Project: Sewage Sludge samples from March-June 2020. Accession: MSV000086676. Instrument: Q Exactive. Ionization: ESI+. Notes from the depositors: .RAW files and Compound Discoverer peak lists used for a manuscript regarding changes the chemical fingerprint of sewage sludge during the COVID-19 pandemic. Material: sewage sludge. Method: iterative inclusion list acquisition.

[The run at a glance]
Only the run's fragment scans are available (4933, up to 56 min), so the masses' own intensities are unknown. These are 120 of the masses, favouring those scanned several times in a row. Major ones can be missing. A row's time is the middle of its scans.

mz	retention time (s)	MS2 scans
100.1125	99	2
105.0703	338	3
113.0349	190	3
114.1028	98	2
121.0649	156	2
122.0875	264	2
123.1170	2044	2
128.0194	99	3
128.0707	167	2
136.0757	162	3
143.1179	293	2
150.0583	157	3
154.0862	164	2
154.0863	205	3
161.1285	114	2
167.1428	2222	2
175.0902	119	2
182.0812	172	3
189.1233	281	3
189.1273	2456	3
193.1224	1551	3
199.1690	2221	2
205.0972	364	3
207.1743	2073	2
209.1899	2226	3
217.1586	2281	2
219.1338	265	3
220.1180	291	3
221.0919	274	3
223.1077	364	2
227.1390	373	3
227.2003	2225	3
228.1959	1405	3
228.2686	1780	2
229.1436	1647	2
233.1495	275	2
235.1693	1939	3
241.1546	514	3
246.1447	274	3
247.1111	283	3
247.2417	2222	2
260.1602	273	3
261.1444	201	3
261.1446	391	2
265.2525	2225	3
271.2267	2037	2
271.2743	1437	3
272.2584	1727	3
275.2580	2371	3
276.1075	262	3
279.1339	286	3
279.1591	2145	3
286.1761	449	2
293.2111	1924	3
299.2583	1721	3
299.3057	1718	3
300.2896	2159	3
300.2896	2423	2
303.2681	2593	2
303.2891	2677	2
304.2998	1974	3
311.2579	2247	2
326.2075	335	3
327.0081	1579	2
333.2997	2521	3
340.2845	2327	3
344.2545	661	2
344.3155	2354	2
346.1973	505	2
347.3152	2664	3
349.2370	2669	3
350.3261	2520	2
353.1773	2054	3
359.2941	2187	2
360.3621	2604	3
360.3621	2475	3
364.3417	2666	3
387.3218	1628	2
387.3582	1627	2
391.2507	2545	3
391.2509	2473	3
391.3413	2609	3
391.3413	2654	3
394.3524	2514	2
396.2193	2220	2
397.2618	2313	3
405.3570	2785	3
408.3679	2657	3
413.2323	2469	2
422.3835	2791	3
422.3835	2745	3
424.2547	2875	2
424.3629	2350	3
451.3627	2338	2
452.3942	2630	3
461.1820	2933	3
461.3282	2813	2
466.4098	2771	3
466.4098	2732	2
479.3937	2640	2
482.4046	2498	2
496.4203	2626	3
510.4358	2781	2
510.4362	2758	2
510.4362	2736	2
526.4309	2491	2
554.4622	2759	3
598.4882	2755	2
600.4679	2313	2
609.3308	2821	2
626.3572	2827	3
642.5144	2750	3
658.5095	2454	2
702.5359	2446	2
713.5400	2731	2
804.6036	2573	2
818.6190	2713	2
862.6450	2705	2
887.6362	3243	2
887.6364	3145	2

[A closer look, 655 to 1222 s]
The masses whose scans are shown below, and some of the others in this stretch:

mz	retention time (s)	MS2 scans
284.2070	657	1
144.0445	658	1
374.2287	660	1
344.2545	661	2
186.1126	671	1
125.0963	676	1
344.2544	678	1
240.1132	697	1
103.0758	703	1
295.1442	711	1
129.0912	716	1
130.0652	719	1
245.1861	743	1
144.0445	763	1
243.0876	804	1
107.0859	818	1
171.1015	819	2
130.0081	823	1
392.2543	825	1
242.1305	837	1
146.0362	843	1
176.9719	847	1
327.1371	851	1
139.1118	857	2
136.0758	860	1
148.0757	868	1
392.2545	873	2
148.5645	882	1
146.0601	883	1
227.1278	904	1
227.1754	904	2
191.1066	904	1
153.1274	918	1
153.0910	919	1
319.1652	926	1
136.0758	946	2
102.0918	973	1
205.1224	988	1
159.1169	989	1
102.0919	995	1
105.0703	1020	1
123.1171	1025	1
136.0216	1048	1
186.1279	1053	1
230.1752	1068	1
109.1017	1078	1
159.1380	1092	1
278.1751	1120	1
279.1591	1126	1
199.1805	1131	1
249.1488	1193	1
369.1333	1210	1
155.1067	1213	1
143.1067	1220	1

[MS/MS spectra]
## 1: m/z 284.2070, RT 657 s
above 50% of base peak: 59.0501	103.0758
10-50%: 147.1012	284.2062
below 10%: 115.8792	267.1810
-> [M+NH4]+ of C12H26O6, probably 2,5,8,11,14,17-Hexaoxaoctadecane, COCCOCCOCCOCCOCCOC. Confidence 0.86. Class: Organooxygen compounds.
Chance of each structure for C12H26O6 [M+NH4]+: 2,5,8,11,14,17-Hexaoxaoctadecane, COCCOCCOCCOCCOCCOC (0.86); none of these (0.14)
Annotated peaks: 284.2062 C12H30NO6+ precursor; 267.1810 C12H27O6+ (loss of NH3); 147.1012 C7H15O3+ from *CCOCCOCCOC; 103.0758 C5H11O2+ from *CCOCCOC; 59.0501 C3H7O+

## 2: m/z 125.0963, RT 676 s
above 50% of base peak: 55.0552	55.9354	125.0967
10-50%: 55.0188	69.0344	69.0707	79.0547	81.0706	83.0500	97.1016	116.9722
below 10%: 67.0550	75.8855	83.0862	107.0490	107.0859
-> Composition C8H13O+; not identified further. Confidence 0.95.
Annotated peaks: 125.0967 C8H13O+ precursor; 107.0859 C8H11+ (loss of H2O); 97.1016 C7H13+ (loss of CO); 83.0862 C6H11+ (loss of C2H2O); 83.0500 C5H7O+ (loss of C3H6); 81.0706 C6H9+ (loss of C2H4O); 79.0547 C6H7+ (loss of C2H6O); 69.0707 C5H9+ (loss of C3H4O); 69.0344 C4H5O+ (loss of C4H8); 67.0550 C5H7+ (loss of C3H6O); 55.0552 C4H7+ (loss of C4H6O); 55.0188 C3H3O+ (loss of C5H10)

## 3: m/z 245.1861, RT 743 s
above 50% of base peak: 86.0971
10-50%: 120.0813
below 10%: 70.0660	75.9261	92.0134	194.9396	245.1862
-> Tentatively H-Leu-Ile-OH, CCC(C)C(NC(=O)C(N)CC(C)C)C(=O)O or a related isomer (C12H24N2O3, [M+H]+). Confidence 0.56. Class: Carboxylic acids and derivatives.
Annotated peaks: 245.1862 C12H25N2O3+ precursor; 120.0813 C8H10N+; 86.0971 C5H12N+ (loss of C7H13NO3); 70.0660 C4H8N+ (loss of C8H17NO3)

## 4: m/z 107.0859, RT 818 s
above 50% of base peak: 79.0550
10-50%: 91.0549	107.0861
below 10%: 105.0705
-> Best ion formula, uncertain: C8H11+. Confidence 0.82.
Annotated peaks: 107.0861 C8H11+ precursor; 91.0549 C7H7+ (loss of CH4); 79.0550 C6H7+ (loss of C2H4)

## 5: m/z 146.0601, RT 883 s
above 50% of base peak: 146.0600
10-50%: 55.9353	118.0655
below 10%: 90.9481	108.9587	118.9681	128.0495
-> Composition C9H8NO+; not identified further.

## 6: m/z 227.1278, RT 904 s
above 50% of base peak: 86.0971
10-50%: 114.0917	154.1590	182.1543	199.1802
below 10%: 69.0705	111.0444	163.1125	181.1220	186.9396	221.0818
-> Small ions: 163.1125 C11H15O+, 111.0444 C6H7O2+, 86.0971 C5H12N+, 69.0705 C5H9+. Commonly read as 86.0971 (leucine or isoleucine immonium), though other structures fit.

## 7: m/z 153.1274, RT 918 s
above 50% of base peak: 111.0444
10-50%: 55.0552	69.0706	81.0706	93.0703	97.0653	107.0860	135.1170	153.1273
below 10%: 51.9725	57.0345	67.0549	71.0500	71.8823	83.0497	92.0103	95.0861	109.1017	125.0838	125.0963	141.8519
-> Composition C10H17O+; not identified further. Confidence 1.00.
Annotated peaks: 153.1273 C10H17O+ precursor; 135.1170 C10H15+ (loss of H2O); 125.0963 C8H13O+ (loss of C2H4); 109.1017 C8H13+ (loss of C2H4O); 107.0860 C8H11+ (loss of C2H6O); 97.0653 C6H9O+ (loss of C4H8); 95.0861 C7H11+ (loss of C3H6O); 93.0703 C7H9+ (loss of C3H8O); 83.0497 C5H7O+ (loss of C5H10); 81.0706 C6H9+ (loss of C4H8O); 71.0500 C4H7O+ (loss of C6H10); 69.0706 C5H9+ (loss of C5H8O); 67.0549 C5H7+ (loss of C5H10O); 57.0345 C3H5O+ (loss of C7H12); 55.0552 C4H7+ (loss of C6H10O)

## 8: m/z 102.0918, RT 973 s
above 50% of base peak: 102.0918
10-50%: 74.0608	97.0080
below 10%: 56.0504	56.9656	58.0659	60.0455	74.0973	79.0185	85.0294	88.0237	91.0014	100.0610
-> Composition C5H12NO+; not identified further.

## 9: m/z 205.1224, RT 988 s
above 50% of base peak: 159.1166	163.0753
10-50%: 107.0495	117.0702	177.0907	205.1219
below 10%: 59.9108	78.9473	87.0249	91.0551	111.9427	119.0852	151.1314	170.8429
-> Tentatively 2-Hydroxyibuprofen, CC(C(=O)O)c1ccc(CC(C)(C)O)cc1 (C13H18O3, [M+H-H2O]+). The call may need more than this one scan. Confidence 0.58.
Chance of each structure for C13H18O3 [M+H-H2O]+: 2-Hydroxyibuprofen, CC(C(=O)O)c1ccc(CC(C)(C)O)cc1 (0.58); none of these (0.42)
Annotated peaks: 205.1219 C13H17O2+ precursor; 163.0753 C10H11O2+ (loss of C3H6); 159.1166 C12H15+ (loss of CH2O2); 119.0852 C9H11+ (loss of C4H6O2); 117.0702 C9H9+ (loss of C4H8O2); 107.0495 C7H7O+ (loss of C6H10O); 91.0551 C7H7+ (loss of C6H10O2)

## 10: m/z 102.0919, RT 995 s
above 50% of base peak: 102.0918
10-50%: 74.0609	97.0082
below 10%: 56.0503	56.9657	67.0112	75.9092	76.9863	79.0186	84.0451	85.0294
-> Composition C5H12NO+; not identified further.

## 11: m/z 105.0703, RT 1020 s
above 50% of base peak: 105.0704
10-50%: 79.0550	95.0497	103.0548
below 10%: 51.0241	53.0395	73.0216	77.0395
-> Composition C8H9+; not identified further.

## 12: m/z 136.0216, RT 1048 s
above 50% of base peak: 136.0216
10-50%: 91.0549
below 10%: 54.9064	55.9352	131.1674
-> Best ion formula, uncertain: C7H6NS+.

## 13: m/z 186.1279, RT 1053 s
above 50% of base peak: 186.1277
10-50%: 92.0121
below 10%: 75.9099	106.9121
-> Best ion formula, uncertain: C13H16N+.

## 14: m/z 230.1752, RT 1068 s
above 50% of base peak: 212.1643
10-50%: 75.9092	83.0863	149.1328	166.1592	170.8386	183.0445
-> Composition C12H24NO3+; not identified further. This scan alone may not settle the call.

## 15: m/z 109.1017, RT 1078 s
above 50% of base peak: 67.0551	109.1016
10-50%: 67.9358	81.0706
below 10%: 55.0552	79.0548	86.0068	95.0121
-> Losses from the precursor: C2H4 to 81.0706, C3H6 to 67.0551. Small ions: 81.0706 C6H9+, 79.0548 C6H7+.

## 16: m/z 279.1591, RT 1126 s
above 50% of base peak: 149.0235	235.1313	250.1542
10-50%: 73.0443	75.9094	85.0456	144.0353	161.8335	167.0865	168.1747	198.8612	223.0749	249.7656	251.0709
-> Composition C16H23O4+; not identified further.

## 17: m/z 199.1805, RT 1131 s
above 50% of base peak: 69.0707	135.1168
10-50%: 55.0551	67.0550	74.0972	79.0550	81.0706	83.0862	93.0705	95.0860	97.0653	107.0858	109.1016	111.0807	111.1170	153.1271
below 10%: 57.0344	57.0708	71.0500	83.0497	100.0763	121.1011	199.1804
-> C11H23N2O+; most likely C11H22N2O as [M+H]+. No structure assigned. This scan alone may not settle the call. Confidence 0.74.
Annotated peaks: 199.1804 C11H23N2O+ precursor; 153.1271 C10H17O+ (loss of CH6N2); 135.1168 C10H15+; 121.1011 C9H13+; 111.1170 C8H15+ (loss of C3H8N2O); 111.0807 C7H11O+ (loss of C4H12N2); 109.1016 C8H13+ (loss of C3H10N2O); 107.0858 C8H11+; 100.0763 C5H10NO+ (loss of C6H13N); 97.0653 C6H9O+ (loss of C5H14N2); 95.0860 C7H11+ (loss of C4H12N2O); 93.0705 C7H9+; 83.0862 C6H11+ (loss of C5H12N2O); 83.0497 C5H7O+ (loss of C6H16N2); 81.0706 C6H9+ (loss of C5H14N2O); 79.0550 C6H7+; 74.0972 C4H12N+ (loss of C7H11NO); 71.0500 C4H7O+ (loss of C7H16N2); 69.0707 C5H9+ (loss of C6H14N2O); 67.0550 C5H7+ (loss of C6H16N2O); 57.0708 C4H9+ (loss of C7H14N2O); 57.0344 C3H5O+ (loss of C8H18N2); 55.0551 C4H7+ (loss of C7H16N2O)

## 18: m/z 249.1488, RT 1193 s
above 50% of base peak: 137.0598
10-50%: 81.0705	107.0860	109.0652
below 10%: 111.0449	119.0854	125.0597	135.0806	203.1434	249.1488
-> C15H21O3+; most likely C15H20O3 as [M+H]+. No structure assigned. Confidence 0.85.
Annotated peaks: 249.1488 C15H21O3+ precursor; 203.1434 C14H19O+ (loss of CH2O2); 137.0598 C8H9O2+ (loss of C7H12O); 135.0806 C9H11O+ (loss of C6H10O2); 125.0597 C7H9O2+ (loss of C8H12O); 119.0854 C9H11+ (loss of C6H10O3); 111.0449 C6H7O2+ (loss of C9H14O); 109.0652 C7H9O+ (loss of C8H12O2); 107.0860 C8H11+ (loss of C7H10O3); 81.0705 C6H9+ (loss of C9H12O3)

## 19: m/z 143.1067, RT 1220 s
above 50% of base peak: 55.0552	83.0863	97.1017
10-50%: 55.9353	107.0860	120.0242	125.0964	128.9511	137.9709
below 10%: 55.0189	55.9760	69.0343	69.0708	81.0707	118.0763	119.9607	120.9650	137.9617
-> Tentatively gamma-Octanolactone, CCCCC1CCC(=O)O1 (C8H14O2, [M+H]+). Confidence 0.51. Class: Lactones.
Chance of each structure for C8H14O2 [M+H]+: gamma-Octanolactone, CCCCC1CCC(=O)O1 (0.51); CCCC1CCCC(=O)O1 (0.17); none of these (0.32)
Annotated peaks: 125.0964 C8H13O+ (loss of H2O); 107.0860 C8H11+ (loss of 2 H2O); 97.1017 C7H13+ (loss of CH2O2); 83.0863 C6H11+ (loss of C2H4O2); 81.0707 C6H9+ (loss of C2H6O2); 69.0708 C5H9+ (loss of C3H6O2); 69.0343 C4H5O+ (loss of C4H10O); 55.0552 C4H7+ (loss of C4H8O2); 55.0189 C3H3O+ (loss of C5H12O)

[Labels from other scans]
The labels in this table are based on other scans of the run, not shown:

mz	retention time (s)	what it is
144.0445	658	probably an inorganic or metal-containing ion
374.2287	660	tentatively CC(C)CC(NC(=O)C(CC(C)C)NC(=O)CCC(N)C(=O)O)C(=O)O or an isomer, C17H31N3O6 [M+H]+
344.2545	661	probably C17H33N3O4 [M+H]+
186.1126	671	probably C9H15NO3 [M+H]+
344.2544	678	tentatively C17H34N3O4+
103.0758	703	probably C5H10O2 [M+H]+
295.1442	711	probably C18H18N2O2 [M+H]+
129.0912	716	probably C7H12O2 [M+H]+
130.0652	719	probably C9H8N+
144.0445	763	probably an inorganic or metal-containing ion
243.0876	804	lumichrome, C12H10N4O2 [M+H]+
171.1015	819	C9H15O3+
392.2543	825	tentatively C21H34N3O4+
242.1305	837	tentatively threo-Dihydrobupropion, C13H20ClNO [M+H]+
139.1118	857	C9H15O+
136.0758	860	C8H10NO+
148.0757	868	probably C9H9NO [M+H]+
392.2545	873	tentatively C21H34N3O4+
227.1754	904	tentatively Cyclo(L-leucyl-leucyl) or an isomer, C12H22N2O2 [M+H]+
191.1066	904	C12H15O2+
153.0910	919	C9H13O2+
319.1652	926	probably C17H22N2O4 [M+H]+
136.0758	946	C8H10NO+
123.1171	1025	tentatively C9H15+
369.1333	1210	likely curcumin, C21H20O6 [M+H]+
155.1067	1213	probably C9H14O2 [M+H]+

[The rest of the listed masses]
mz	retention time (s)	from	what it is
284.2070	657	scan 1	likely 2,5,8,11,14,17-Hexaoxaoctadecane, C12H26O6 [M+NH4]+, usually a lab contaminant
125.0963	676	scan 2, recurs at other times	C8H13O+ (perhaps background, or a peak's tail)
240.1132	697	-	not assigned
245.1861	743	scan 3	tentatively H-Leu-Ile-OH or an isomer, C12H24N2O3 [M+H]+
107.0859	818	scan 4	tentatively C8H11+
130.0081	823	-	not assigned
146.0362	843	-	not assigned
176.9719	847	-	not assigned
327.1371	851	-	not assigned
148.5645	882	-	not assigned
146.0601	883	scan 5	probably C9H8NO+
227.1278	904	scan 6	not assigned
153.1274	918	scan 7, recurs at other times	C10H17O+ (perhaps background, or a peak's tail)
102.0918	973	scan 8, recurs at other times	probably C5H12NO+ (perhaps background, or a peak's tail)
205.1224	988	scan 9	tentatively 2-Hydroxyibuprofen, C13H18O3 [M+H-H2O]+
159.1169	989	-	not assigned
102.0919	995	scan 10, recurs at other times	probably C5H12NO+ (perhaps background, or a peak's tail)
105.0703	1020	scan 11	probably C8H9+
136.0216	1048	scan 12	tentatively C7H6NS+
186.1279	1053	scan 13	tentatively C13H16N+
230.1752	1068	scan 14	probably C12H24NO3+
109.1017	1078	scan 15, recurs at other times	not assigned (perhaps background, or a peak's tail)
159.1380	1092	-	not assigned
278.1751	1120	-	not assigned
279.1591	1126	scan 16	probably C16H23O4+
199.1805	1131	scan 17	probably C11H22N2O [M+H]+
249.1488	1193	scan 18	probably C15H20O3 [M+H]+
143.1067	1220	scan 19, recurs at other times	tentatively gamma-Octanolactone, C8H14O2 [M+H]+ (perhaps background, or a peak's tail)